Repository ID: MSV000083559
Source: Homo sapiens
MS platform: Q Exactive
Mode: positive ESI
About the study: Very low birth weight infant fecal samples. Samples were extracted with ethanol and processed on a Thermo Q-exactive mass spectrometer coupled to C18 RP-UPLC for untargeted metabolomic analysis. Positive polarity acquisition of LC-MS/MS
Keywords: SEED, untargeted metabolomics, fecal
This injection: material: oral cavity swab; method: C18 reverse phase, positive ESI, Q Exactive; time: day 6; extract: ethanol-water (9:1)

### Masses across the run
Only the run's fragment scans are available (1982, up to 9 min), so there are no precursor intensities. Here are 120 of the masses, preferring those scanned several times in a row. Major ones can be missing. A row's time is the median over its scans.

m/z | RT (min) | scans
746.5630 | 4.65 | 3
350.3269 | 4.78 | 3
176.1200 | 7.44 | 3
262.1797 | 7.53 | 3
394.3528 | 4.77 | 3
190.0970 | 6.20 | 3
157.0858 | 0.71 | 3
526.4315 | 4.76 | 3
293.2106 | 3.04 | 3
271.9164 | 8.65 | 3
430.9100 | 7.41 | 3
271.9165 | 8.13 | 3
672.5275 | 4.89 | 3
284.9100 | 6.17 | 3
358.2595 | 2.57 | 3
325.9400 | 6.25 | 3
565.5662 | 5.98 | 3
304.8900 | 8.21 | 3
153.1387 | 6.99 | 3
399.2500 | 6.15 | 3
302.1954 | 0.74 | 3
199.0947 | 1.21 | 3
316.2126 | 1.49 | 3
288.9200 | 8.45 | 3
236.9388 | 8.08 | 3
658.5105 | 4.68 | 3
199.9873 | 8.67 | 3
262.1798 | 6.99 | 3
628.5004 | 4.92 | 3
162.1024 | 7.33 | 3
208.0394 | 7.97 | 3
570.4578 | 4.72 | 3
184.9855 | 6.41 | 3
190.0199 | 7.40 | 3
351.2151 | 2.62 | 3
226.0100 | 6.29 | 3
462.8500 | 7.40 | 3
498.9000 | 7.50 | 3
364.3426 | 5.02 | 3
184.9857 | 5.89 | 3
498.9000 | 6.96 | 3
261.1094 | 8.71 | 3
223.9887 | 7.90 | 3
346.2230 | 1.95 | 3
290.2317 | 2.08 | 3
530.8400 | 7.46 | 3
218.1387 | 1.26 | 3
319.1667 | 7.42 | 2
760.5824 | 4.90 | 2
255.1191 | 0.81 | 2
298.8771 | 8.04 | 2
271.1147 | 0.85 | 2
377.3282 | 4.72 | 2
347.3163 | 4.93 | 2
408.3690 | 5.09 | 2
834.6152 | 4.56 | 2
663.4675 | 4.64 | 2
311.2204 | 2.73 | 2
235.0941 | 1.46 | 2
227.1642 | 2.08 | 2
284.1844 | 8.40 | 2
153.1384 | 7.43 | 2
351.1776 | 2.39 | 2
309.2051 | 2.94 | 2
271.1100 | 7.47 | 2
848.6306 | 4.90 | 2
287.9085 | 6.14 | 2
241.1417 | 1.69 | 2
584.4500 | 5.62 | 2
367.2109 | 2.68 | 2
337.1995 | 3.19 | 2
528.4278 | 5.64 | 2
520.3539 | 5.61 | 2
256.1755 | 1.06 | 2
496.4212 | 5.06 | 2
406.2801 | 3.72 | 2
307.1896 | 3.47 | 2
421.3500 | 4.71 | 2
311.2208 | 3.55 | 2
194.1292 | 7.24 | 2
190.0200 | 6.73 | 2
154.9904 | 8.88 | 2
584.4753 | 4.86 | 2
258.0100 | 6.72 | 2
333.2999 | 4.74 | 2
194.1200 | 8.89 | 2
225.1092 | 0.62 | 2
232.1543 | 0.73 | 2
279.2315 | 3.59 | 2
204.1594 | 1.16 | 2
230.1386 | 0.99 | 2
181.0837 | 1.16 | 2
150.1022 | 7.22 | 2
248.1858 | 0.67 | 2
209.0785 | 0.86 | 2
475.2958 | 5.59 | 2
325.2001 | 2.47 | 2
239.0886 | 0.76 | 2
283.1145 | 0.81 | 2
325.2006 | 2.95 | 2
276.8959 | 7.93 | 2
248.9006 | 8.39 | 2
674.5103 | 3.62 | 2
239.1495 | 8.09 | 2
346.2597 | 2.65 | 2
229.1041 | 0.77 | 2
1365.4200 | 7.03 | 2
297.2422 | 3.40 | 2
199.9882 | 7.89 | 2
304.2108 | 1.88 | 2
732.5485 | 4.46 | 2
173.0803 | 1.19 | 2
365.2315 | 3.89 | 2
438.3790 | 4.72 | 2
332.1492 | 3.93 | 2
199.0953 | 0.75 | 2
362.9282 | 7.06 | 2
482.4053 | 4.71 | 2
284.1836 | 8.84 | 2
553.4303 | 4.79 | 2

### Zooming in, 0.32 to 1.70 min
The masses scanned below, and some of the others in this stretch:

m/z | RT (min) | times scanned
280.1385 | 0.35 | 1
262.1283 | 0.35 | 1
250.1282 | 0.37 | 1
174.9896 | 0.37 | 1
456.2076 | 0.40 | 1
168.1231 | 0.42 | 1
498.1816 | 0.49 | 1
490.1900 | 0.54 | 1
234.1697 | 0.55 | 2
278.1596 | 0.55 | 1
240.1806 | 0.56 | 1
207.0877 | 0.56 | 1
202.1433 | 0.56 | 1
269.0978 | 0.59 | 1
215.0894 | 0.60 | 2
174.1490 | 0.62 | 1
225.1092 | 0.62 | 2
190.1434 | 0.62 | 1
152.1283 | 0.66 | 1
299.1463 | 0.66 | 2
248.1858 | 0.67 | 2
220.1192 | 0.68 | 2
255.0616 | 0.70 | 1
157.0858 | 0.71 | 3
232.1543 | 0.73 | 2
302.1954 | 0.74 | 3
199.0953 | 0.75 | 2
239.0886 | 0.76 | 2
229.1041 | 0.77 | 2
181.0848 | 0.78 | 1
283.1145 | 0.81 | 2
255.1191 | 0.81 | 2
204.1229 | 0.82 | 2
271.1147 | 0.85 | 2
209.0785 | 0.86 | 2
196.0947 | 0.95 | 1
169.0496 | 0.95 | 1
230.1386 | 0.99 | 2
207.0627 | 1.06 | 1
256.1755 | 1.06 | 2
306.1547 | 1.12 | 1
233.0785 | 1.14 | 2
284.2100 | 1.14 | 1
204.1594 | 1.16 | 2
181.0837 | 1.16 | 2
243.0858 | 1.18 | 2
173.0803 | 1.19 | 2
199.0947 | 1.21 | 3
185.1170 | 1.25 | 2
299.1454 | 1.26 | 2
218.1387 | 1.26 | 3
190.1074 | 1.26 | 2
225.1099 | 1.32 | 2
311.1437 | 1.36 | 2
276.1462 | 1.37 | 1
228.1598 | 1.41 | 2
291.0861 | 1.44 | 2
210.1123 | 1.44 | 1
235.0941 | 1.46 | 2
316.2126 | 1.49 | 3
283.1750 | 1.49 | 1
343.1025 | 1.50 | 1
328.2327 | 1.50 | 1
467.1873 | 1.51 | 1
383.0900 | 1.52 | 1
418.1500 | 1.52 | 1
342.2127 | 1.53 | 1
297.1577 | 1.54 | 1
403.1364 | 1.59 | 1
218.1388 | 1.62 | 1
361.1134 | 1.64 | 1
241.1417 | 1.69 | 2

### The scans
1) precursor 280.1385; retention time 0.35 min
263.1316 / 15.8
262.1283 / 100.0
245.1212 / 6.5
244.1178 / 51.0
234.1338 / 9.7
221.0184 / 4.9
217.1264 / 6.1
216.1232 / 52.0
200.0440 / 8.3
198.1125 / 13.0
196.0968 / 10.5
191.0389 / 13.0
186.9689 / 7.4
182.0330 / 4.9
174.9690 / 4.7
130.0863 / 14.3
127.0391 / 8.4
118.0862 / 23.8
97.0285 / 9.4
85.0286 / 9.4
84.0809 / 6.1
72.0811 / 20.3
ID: Ion C11H22NO7+, likely [M+H]+ of C11H21NO7; structure open.
Peaks: 72.0811 C4H10N+; 84.0809 C5H10N+; 85.0286 C4H5O2+; 97.0285 C5H5O2+; 118.0862 C5H12NO2+; 127.0391 C6H7O3+; 130.0863 C6H12NO2+; 196.0968 C10H14NO3+; 198.1125 C10H16NO3+; 216.1232 C10H18NO4+ (loss of CH2O2 + H2O); 234.1338 C10H20NO5+ (loss of CH2O2); 244.1178 C11H18NO5+ (loss of 2 H2O); 262.1283 C11H20NO6+ (loss of H2O)
Ranked candidates for C11H21NO7 [M+H]+: N-(1-Deoxy-1-fructosyl)valine, CC(C)C(NCC1(O)OC(CO)C(O)C1O)C(=O)O: 0.16; CC(C)C(NCC(=O)C(O)C(O)C(O)CO)C(=O)O: 0.08; N-(1-deoxy-fructopyranos-1-yl)-valine betaine, CC(C)C(NCC1(O)OCC(O)C(O)C1O)C(=O)O: 0.07; none of these: 0.69

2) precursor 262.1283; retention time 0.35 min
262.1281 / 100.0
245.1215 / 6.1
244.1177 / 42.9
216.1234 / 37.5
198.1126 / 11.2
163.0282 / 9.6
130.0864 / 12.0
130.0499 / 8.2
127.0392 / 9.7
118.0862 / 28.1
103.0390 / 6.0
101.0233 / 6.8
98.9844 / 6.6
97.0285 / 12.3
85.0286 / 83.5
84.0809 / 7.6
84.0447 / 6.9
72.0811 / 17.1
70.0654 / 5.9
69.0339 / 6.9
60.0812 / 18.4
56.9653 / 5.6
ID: Comes out with scan 1, and together they fit one molecule, C11H21NO7, as [M+H]+ there and [M+H-H2O]+ here. Without that clue: [M+H]+ of CAR 4:1;O2, C11H19NO6 (rule-based lipid annotation).
Peaks: 60.0812 C3H10N+; 69.0339 C4H5O+; 70.0654 C4H8N+; 72.0811 C4H10N+; 84.0447 C4H6NO+; 84.0809 C5H10N+; 85.0286 C4H5O2+; 97.0285 C5H5O2+; 101.0233 C4H5O3+; 103.0390 C4H7O3+; 118.0862 C5H12NO2+; 127.0392 C6H7O3+; 130.0499 C5H8NO3+; 130.0864 C6H12NO2+; 198.1126 C10H16NO3+ (loss of CH2O2 + H2O); 216.1234 C10H18NO4+ (loss of CH2O2); 244.1177 C11H18NO5+ (loss of H2O); 262.1281 C11H20NO6+ precursor

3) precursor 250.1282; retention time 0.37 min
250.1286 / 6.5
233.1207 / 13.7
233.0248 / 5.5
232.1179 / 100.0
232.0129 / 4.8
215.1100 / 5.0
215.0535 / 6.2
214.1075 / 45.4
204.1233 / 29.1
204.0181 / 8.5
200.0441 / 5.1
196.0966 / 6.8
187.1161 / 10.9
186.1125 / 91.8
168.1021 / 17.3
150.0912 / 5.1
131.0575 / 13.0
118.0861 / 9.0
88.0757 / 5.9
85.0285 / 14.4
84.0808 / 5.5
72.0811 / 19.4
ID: Ion C10H20NO6+, likely [M+H]+ of C10H19NO6; structure open.
Peaks: 72.0811 C4H10N+; 84.0808 C5H10N+; 85.0285 C4H5O2+; 88.0757 C4H10NO+; 118.0861 C5H12NO2+; 150.0912 C9H12NO+; 168.1021 C9H14NO2+; 186.1125 C9H16NO3+ (loss of CH2O2 + H2O); 196.0966 C10H14NO3+ (loss of 3 H2O); 204.1233 C9H18NO4+ (loss of CH2O2); 214.1075 C10H16NO4+ (loss of 2 H2O); 232.1179 C10H18NO5+ (loss of H2O); 250.1286 C10H20NO6+ precursor
Ranked candidates for C10H19NO6 [M+H]+: CC(C)C(NCC1(O)OCC(O)C1O)C(=O)O (in silico): 0.14; CC(C)C(NCC(=O)C(O)C(O)CO)C(=O)O: 0.13; O=C(O)CCCCNCC1(O)OCC(O)C1O: 0.04; none of these: 0.69

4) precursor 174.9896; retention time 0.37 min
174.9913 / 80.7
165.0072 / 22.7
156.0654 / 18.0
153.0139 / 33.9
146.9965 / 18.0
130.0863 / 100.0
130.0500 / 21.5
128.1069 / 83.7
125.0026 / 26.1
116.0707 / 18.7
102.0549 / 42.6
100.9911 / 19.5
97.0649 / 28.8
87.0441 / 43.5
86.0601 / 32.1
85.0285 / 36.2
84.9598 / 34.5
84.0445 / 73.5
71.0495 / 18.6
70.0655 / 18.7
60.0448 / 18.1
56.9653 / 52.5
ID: No formula scored well. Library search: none.

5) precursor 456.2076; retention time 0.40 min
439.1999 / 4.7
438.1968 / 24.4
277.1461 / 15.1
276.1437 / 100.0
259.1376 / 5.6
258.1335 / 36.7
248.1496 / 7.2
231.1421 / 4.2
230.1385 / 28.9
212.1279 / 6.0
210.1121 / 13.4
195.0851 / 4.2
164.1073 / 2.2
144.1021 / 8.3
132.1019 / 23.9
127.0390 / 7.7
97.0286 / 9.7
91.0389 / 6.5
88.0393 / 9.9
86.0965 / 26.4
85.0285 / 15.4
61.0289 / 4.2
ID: Ion C18H34NO12+, likely [M+H]+ of C18H33NO12; structure open.
Peaks: 61.0289 C2H5O2+; 85.0285 C4H5O2+; 86.0965 C5H12N+; 88.0393 C3H6NO2+; 91.0389 C3H7O3+; 97.0286 C5H5O2+; 127.0390 C6H7O3+; 132.1019 C6H14NO2+; 144.1021 C7H14NO2+; 210.1121 C11H16NO3+; 212.1279 C11H18NO3+; 230.1385 C11H20NO4+; 248.1496 C11H22NO5+; 258.1335 C12H20NO5+; 276.1437 C12H22NO6+; 438.1968 C18H32NO11+ (loss of H2O)
Ranked candidates for C18H33NO12 [M+H]+: CC(C)CC(NCC1(O)OCC(O)C(OC2OC(CO)C(O)C(O)C2O)C1O)C(=O)O: 0.23; CC(C)CC(NCC1(O)OC(CO)C(OC2OC(CO)C(O)C(O)C2O)C1O)C(=O)O: 0.13; none of these: 0.64

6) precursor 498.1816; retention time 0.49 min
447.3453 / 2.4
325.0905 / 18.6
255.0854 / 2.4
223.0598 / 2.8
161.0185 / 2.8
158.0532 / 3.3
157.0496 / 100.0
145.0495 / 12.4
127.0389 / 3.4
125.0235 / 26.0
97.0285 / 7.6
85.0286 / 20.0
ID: Ion C19H32NO14+, likely [M+NH4]+ of C19H28O14; structure open.
Peaks: 85.0286 C4H5O2+; 97.0285 C5H5O2+; 125.0235 C6H5O3+; 145.0495 C6H9O4+; 157.0496 C7H9O4+
Ranked candidates for C19H28O14 [M+NH4]+: COc1cc(OC2OC(COC3OC(CO)C(O)C(O)C3O)C(O)C(O)C2O)cc(O)c1O (in silico): 0.09; COc1c(O)cc(OC2OC(COC3OC(CO)C(O)C(O)C3O)C(O)C(O)C2O)cc1O (in silico): 0.04; none of these: 0.87

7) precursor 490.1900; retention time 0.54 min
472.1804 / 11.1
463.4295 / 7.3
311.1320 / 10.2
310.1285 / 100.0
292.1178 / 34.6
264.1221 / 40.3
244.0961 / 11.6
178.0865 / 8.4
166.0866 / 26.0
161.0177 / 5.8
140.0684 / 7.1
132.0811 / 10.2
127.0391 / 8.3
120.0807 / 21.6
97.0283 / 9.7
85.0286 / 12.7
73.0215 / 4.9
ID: Ion C21H32NO12+, likely [M+H]+ of C21H31NO12; structure open.
Peaks: 85.0286 C4H5O2+; 97.0283 C5H5O2+; 120.0807 C8H10N+; 127.0391 C6H7O3+; 132.0811 C9H10N+; 166.0866 C9H12NO2+; 178.0865 C10H12NO2+; 244.0961 C14H14NO3+; 264.1221 C14H18NO4+; 292.1178 C15H18NO5+; 310.1285 C15H20NO6+; 472.1804 C21H30NO11+ (loss of H2O)
Ranked candidates for C21H31NO12 [M+H]+: O=C(O)C(Cc1ccccc1)NCC1(O)OCC(O)C(OC2OC(CO)C(O)C(O)C2O)C1O: 0.24; O=C(O)C(Cc1ccccc1)NCC1(O)OC(CO)C(OC2OC(CO)C(O)C(O)C2O)C1O (in silico): 0.06; none of these: 0.70

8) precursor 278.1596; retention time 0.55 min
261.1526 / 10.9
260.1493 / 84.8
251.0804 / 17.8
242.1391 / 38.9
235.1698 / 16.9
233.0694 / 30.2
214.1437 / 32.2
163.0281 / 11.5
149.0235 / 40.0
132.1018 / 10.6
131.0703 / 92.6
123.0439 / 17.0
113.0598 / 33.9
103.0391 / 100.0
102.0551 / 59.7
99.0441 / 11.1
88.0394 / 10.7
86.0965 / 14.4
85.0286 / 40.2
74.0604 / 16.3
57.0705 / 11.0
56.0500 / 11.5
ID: acylcarnitine; CAR 5:0;O2; C12H23NO6; [M+H]+.
Peaks: 56.0500 C3H6N+; 57.0705 C4H9+; 74.0604 C3H8NO+; 85.0286 C4H5O2+; 86.0965 C5H12N+; 88.0394 C3H6NO2+; 99.0441 C5H7O2+; 102.0551 C4H8NO2+; 103.0391 C4H7O3+; 113.0598 C6H9O2+; 123.0439 C7H7O2+; 131.0703 C6H11O3+; 132.1018 C6H14NO2+; 149.0235 C8H5O3+; 214.1437 C11H20NO3+ (loss of CH2O2 + H2O); 242.1391 C12H20NO4+ (loss of 2 H2O); 260.1493 C12H22NO5+ (loss of H2O)

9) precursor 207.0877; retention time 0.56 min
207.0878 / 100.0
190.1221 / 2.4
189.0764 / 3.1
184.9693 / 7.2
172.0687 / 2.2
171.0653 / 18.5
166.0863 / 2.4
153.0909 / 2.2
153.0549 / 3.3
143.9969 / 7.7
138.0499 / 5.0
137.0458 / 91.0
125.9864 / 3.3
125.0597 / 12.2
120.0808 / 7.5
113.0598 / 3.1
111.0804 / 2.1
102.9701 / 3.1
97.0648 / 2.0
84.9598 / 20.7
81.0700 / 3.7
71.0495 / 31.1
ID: Ion C9H11N4O2+, likely [M+H]+ of C9H10N4O2; structure open.
Peaks: 71.0495 C4H7O+; 81.0700 C6H9+; 120.0808 C8H10N+ (loss of CHN3O2); 125.0597 C7H9O2+ (loss of C2H2N4); 137.0458 C5H5N4O+ (loss of C4H6O); 207.0878 C9H11N4O2+ precursor

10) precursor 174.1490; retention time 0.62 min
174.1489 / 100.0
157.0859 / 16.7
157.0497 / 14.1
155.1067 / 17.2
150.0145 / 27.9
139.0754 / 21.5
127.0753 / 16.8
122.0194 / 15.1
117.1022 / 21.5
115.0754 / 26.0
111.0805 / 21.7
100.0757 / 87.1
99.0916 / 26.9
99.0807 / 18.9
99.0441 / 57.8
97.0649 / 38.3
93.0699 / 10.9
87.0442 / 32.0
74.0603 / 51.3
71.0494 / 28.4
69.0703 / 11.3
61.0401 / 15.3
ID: Composition C9H20NO2+; not identified further.
Peaks: 69.0703 C5H9+; 71.0494 C4H7O+; 87.0442 C4H7O2+ (loss of C5H13N); 93.0699 C7H9+; 97.0649 C6H9O+; 99.0807 C6H11O+ (loss of C3H9NO); 111.0805 C7H11O+; 115.0754 C6H11O2+ (loss of C3H9N); 174.1489 C9H20NO2+ precursor

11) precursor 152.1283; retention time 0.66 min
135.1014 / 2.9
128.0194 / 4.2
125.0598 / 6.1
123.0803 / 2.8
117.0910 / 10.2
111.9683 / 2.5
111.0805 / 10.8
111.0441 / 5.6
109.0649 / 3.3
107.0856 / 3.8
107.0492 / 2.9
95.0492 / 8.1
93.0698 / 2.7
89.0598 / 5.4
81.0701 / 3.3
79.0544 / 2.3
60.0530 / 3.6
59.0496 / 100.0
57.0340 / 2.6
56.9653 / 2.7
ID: Ion C6H18NO3+, likely [M+NH4]+ of C6H14O3; structure open.
Peaks: 59.0496 C3H7O+; 89.0598 C4H9O2+; 117.0910 C6H13O2+ (loss of H2O + NH3)

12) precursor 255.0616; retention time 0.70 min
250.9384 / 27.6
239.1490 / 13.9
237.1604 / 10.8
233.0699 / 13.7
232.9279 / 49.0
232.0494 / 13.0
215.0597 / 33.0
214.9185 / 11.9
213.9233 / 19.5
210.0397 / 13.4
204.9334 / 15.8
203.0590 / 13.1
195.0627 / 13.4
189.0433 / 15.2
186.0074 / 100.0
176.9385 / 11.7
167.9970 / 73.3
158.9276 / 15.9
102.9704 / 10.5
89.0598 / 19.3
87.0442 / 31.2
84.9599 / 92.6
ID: Precursor loses CH3NO to 210.0397. Small ions: 89.0598 C4H9O2+, 87.0442 C4H7O2+. Commonly read as 89.0598 (polyethylene glycol unit), though other structures fit. No formula scored well. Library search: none.

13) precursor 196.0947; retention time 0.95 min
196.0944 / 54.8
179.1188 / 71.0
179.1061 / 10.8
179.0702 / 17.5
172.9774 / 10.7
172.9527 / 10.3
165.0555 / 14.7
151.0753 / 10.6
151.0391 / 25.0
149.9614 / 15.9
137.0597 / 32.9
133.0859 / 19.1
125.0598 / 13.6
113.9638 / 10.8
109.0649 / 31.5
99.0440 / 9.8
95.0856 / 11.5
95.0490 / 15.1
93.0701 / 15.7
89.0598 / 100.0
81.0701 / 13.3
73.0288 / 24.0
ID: Composition C8H15NNaO3+; not identified further. Another ion of the same compound would help confirm this.
Peaks: 73.0288 C3H5O2+; 81.0701 C6H9+; 89.0598 C4H9O2+; 93.0701 C7H9+; 95.0490 C6H7O+; 95.0856 C7H11+; 99.0440 C5H7O2+ (loss of C3H8NNaO); 109.0649 C7H9O+; 125.0598 C7H9O2+; 133.0859 C6H13O3+ (loss of C2H2NNa); 137.0597 C8H9O2+; 196.0944 C8H15NNaO3+ precursor

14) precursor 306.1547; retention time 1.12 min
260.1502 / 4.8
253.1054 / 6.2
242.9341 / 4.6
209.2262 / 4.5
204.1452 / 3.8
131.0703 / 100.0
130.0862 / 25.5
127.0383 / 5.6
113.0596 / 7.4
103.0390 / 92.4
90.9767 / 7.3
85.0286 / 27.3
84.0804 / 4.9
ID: Best ion formula, uncertain: C13H24NO7+.
Peaks: 84.0804 C5H10N+; 85.0286 C4H5O2+; 103.0390 C4H7O3+; 113.0596 C6H9O2+; 127.0383 C6H7O3+; 130.0862 C6H12NO2+; 131.0703 C6H11O3+; 260.1502 C12H22NO5+ (loss of CH2O2)

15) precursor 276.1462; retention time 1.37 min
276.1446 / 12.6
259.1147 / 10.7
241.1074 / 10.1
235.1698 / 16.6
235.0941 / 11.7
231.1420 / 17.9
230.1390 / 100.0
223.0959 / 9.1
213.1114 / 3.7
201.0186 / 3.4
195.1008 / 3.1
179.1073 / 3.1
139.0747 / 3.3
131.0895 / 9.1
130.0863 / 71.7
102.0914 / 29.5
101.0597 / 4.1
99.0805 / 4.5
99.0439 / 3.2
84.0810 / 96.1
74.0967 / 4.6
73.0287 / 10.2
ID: Best ion formula, uncertain: C13H18N5O2+.
Peaks: 73.0287 C3H5O2+; 74.0967 C4H12N+; 84.0810 C5H10N+; 99.0805 C6H11O+; 101.0597 C5H9O2+; 102.0914 C5H12NO+; 130.0863 C6H12NO2+; 230.1390 C12H16N5+ (loss of CH2O2); 241.1074 C13H13N4O+ (loss of H2O + NH3); 276.1446 C13H18N5O2+ precursor

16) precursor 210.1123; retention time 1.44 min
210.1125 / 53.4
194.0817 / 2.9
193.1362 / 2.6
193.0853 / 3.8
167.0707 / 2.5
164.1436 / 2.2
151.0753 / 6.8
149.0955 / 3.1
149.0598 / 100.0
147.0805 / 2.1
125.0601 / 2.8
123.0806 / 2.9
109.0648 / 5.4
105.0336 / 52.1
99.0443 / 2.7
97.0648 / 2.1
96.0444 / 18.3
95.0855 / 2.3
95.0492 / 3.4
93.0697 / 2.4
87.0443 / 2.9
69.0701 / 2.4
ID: Composition C11H16NO3+; not identified further.
Peaks: 96.0444 C5H6NO+; 105.0336 C7H5O+; 109.0648 C7H9O+; 149.0598 C9H9O2+ (loss of C2H7NO); 151.0753 C9H11O2+ (loss of C2H5NO); 210.1125 C11H16NO3+ precursor
Ranked candidates for C11H15NO3 [M+H]+: N,N-bis(2-hydroxyethyl)benzamide, O=C(c1ccccc1)N(CCO)CCO: 0.28; none of these: 0.72

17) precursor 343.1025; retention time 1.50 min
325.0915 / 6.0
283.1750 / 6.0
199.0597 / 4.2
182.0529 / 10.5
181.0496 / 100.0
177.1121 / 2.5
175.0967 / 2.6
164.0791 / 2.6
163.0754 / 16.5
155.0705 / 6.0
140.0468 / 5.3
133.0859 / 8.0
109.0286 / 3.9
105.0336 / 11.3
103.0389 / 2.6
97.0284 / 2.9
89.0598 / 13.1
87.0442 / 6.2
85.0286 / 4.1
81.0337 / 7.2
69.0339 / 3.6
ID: [M+H-H2O]+ of C15H20O10; a weak lead is COc1cc(C(=O)OCC2OC(O)C(O)C(O)C2O)cc(OC)c1O or something close to it. Class: Tannins.
Peaks: 81.0337 C5H5O+; 85.0286 C4H5O2+; 87.0442 C4H7O2+; 89.0598 C4H9O2+; 105.0336 C7H5O+; 133.0859 C6H13O3+; 155.0705 C8H11O3+; 163.0754 C10H11O2+; 181.0496 C9H9O4+; 199.0597 C9H11O5+; 325.0915 C15H17O8+ (loss of H2O)

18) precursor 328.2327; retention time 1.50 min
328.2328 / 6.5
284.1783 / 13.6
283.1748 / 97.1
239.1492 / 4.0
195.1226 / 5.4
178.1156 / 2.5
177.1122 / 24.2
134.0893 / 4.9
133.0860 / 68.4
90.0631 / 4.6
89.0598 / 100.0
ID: Tentatively CCOCCOCCOCCOCCOCCOCCO (C14H30O7, [M+NH4]+).
Peaks: 89.0598 C4H9O2+; 133.0860 C6H13O3+; 177.1122 C8H17O4+; 195.1226 C8H19O5+; 283.1748 C12H27O7+ (loss of C2H7N); 328.2328 C14H34NO7+ precursor
Ranked candidates for C14H30O7 [M+NH4]+: CCOCCOCCOCCOCCOCCOCCO: 0.63; none of these: 0.37

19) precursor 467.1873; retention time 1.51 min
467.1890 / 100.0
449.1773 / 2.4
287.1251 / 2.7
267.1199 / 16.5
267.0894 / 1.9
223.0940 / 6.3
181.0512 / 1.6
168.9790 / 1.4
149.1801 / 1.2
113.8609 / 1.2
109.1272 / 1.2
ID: Best ion formula, uncertain: C21H32NaO10+.
Peaks: 223.0940 C10H16NaO4+; 267.1199 C12H20NaO5+; 287.1251 C15H20NaO4+; 449.1773 C21H30NaO9+ (loss of H2O); 467.1890 C21H32NaO10+ precursor

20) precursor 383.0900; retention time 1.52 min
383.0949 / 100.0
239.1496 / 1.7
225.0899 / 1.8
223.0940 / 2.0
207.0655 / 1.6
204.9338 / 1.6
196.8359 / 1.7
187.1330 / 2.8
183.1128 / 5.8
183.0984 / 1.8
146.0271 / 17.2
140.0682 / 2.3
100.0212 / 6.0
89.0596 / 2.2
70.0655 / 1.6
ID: Formula candidates: C16H19N2O7S+ 0.50. Top candidate: [M+H]+ of C16H18N2O7S. If C16H19N2O7S+: fragments: 207.0655 C11H11O4+, 183.1128 C9H15N2O2+, 146.0271 C5H8NO2S+, 100.0212 C4H6NS+, 89.0596 C4H9O2+, 70.0655 C4H8N+. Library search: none.

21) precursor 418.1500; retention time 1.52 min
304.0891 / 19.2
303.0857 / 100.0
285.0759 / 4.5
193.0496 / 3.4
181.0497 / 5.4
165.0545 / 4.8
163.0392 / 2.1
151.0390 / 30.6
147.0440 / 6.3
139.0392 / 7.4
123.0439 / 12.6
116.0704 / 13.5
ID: Ion C21H24NO8+, likely [M+H]+ of C21H23NO8; structure open.
Peaks: 116.0704 C5H10NO2+; 123.0439 C7H7O2+; 139.0392 C7H7O3+; 147.0440 C9H7O2+; 151.0390 C8H7O3+; 165.0545 C9H9O3+; 181.0497 C9H9O4+; 285.0759 C16H13O5+; 303.0857 C16H15O6+
Ranked candidates for C21H23NO8 [M+H]+: O=C(O)C1CCCN1Cc1c(O)cc(O)c2c1OC(c1ccc(O)c(O)c1)C(O)C2 (in silico): 0.17; none of these: 0.83

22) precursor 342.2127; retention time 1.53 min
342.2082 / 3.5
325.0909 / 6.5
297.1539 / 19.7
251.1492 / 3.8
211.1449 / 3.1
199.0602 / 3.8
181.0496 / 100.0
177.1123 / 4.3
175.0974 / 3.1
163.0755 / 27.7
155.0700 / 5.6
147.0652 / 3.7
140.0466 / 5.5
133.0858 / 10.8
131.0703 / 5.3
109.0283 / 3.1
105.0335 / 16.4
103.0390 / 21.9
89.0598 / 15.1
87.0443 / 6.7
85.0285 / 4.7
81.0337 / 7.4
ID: Best ion formula, uncertain: C14H32NO8+.
Peaks: 81.0337 C5H5O+; 85.0285 C4H5O2+; 87.0443 C4H7O2+; 89.0598 C4H9O2+; 103.0390 C4H7O3+; 105.0335 C7H5O+; 131.0703 C6H11O3+; 133.0858 C6H13O3+; 155.0700 C8H11O3+; 163.0755 C10H11O2+; 177.1123 C8H17O4+; 181.0496 C9H9O4+; 297.1539 C12H25O8+ (loss of C2H7N)

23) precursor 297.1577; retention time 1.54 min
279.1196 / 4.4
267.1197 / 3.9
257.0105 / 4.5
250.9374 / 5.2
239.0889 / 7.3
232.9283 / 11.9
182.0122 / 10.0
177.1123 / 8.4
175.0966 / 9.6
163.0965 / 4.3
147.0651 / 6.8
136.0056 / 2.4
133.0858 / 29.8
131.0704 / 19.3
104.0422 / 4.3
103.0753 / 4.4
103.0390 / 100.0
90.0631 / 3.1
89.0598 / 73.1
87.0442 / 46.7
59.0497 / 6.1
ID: Probably not a sample metabolite as such: magnesium adduct ion, MgC17H23NO2+.

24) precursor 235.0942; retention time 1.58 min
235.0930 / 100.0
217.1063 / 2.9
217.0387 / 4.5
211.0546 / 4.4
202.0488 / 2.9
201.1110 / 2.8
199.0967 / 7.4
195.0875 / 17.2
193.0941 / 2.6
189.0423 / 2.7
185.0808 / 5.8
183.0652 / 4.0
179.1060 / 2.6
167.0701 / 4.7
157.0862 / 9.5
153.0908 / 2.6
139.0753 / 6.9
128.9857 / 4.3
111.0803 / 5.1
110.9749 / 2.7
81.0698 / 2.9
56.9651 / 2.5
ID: Best ion formula, uncertain: C11H16NaO4+.
Peaks: 81.0698 C6H9+; 111.0803 C7H11O+; 139.0753 C8H11O2+ (loss of C3H5NaO2); 153.0908 C9H13O2+ (loss of C2H3NaO2); 157.0862 C8H13O3+ (loss of C3H3NaO); 167.0701 C9H11O3+ (loss of C2H5NaO); 183.0652 C9H11O4+ (loss of C2H5Na); 185.0808 C9H13O4+ (loss of C2H3Na); 199.0967 C10H15O4+ (loss of CHNa); 235.0930 C11H16NaO4+ precursor

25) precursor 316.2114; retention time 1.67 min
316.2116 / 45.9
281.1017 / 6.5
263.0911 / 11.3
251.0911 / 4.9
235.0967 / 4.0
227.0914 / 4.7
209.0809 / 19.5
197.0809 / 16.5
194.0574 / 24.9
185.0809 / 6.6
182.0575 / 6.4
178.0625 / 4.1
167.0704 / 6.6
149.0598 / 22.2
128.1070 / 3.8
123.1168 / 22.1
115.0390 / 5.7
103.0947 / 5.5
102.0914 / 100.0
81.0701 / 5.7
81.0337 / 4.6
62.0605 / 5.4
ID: Ion C16H30NO5+, likely [M+H]+ of C16H29NO5; structure open. This scan alone may not settle the call.
Peaks: 62.0605 C2H8NO+; 81.0337 C5H5O+; 81.0701 C6H9+; 102.0914 C5H12NO+; 115.0390 C5H7O3+; 123.1168 C9H15+; 149.0598 C9H9O2+; 167.0704 C9H11O3+; 185.0809 C9H13O4+; 316.2116 C16H30NO5+ precursor
Ranked candidates for C16H29NO5 [M+H]+: COC(=O)CCC(=O)OCCN1C(C)(C)CC(O)CC1(C)C: 0.40; C=C(CC(=O)OC)OOCCN1C(C)(C)CC(O)CC1(C)C: 0.04; none of these: 0.56

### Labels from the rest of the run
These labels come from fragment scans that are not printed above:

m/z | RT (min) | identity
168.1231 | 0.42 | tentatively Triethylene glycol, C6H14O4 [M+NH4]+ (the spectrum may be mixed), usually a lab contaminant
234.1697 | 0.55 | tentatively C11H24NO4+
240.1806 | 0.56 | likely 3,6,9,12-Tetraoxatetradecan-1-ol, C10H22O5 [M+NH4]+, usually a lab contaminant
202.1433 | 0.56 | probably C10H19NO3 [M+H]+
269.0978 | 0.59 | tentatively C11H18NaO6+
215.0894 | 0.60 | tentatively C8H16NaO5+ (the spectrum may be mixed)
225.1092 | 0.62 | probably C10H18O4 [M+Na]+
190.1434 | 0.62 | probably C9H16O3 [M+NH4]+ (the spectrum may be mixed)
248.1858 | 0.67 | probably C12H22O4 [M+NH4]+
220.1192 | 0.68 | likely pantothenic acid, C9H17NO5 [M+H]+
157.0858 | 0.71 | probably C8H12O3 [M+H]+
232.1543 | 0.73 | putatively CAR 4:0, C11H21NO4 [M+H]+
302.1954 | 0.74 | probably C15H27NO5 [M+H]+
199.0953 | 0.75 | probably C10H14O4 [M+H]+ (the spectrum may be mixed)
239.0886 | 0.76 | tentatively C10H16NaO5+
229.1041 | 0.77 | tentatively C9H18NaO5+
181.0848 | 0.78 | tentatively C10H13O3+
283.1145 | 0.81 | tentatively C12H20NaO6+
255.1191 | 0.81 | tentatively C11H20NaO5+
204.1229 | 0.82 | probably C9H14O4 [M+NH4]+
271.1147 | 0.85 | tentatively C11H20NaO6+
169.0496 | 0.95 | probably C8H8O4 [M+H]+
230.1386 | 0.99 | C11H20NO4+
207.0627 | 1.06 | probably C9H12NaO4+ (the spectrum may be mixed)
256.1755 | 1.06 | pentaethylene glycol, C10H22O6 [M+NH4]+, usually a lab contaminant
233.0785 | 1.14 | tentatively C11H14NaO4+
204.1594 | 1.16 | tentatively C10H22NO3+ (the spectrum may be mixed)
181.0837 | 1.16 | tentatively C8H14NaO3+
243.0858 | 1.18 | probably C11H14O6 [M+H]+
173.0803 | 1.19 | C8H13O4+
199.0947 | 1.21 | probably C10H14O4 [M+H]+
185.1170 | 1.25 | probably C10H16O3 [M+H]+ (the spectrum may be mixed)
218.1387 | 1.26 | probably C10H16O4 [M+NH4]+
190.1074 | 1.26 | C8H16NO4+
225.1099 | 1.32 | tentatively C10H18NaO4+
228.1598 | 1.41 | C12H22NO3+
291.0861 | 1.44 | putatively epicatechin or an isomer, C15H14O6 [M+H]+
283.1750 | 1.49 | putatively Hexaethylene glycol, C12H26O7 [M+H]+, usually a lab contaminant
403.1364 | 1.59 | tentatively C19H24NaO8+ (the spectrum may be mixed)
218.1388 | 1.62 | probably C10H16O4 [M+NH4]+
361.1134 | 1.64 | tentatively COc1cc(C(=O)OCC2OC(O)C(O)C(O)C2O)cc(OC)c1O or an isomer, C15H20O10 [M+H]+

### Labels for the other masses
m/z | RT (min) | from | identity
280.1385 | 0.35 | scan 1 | probably C11H21NO7 [M+H]+
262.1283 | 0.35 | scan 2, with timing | CAR 4:1;O2, C11H19NO6 [M+H]+, though it may just be [M+H-H2O]+ of the molecule that gives 280.1385 (C11H21NO7)
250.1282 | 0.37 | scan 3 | probably C10H19NO6 [M+H]+
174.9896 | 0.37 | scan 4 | unlabelled
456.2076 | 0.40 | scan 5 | probably C18H33NO12 [M+H]+
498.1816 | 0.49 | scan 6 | probably C19H28O14 [M+NH4]+
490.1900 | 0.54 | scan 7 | probably C21H31NO12 [M+H]+
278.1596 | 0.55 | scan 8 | CAR 5:0;O2, C12H23NO6 [M+H]+
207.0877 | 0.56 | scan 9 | probably C9H10N4O2 [M+H]+
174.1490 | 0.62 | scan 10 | C9H20NO2+
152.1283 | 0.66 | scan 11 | probably C6H14O3 [M+NH4]+
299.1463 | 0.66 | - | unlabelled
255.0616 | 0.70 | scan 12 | unlabelled
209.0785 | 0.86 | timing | probably [M+Na]+ of the molecule that gives 204.1229 (C9H14O4)
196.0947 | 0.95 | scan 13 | probably C8H15NNaO3+
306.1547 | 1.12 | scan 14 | tentatively C13H24NO7+
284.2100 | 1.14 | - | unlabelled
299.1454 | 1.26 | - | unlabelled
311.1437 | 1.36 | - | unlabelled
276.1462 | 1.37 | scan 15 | tentatively C13H18N5O2+
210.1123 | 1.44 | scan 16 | C11H16NO3+
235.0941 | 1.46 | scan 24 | tentatively C11H16NaO4+
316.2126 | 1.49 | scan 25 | probably C16H29NO5 [M+H]+
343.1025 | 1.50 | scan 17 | tentatively COc1cc(C(=O)OCC2OC(O)C(O)C(O)C2O)cc(OC)c1O or an isomer, C15H20O10 [M+H-H2O]+
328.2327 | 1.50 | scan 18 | tentatively CCOCCOCCOCCOCCOCCOCCO, C14H30O7 [M+NH4]+, usually a lab contaminant
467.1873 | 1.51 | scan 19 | tentatively C21H32NaO10+
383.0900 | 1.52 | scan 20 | unlabelled
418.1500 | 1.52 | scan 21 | probably C21H23NO8 [M+H]+
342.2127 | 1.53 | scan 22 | tentatively C14H32NO8+
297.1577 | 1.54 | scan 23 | probably a magnesium adduct ion
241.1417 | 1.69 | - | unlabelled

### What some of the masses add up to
- At 0.82 min, 2 masses probably come from one molecule, C9H14O4: 204.1229 [M+NH4]+ and 209.0785 [M+Na]+.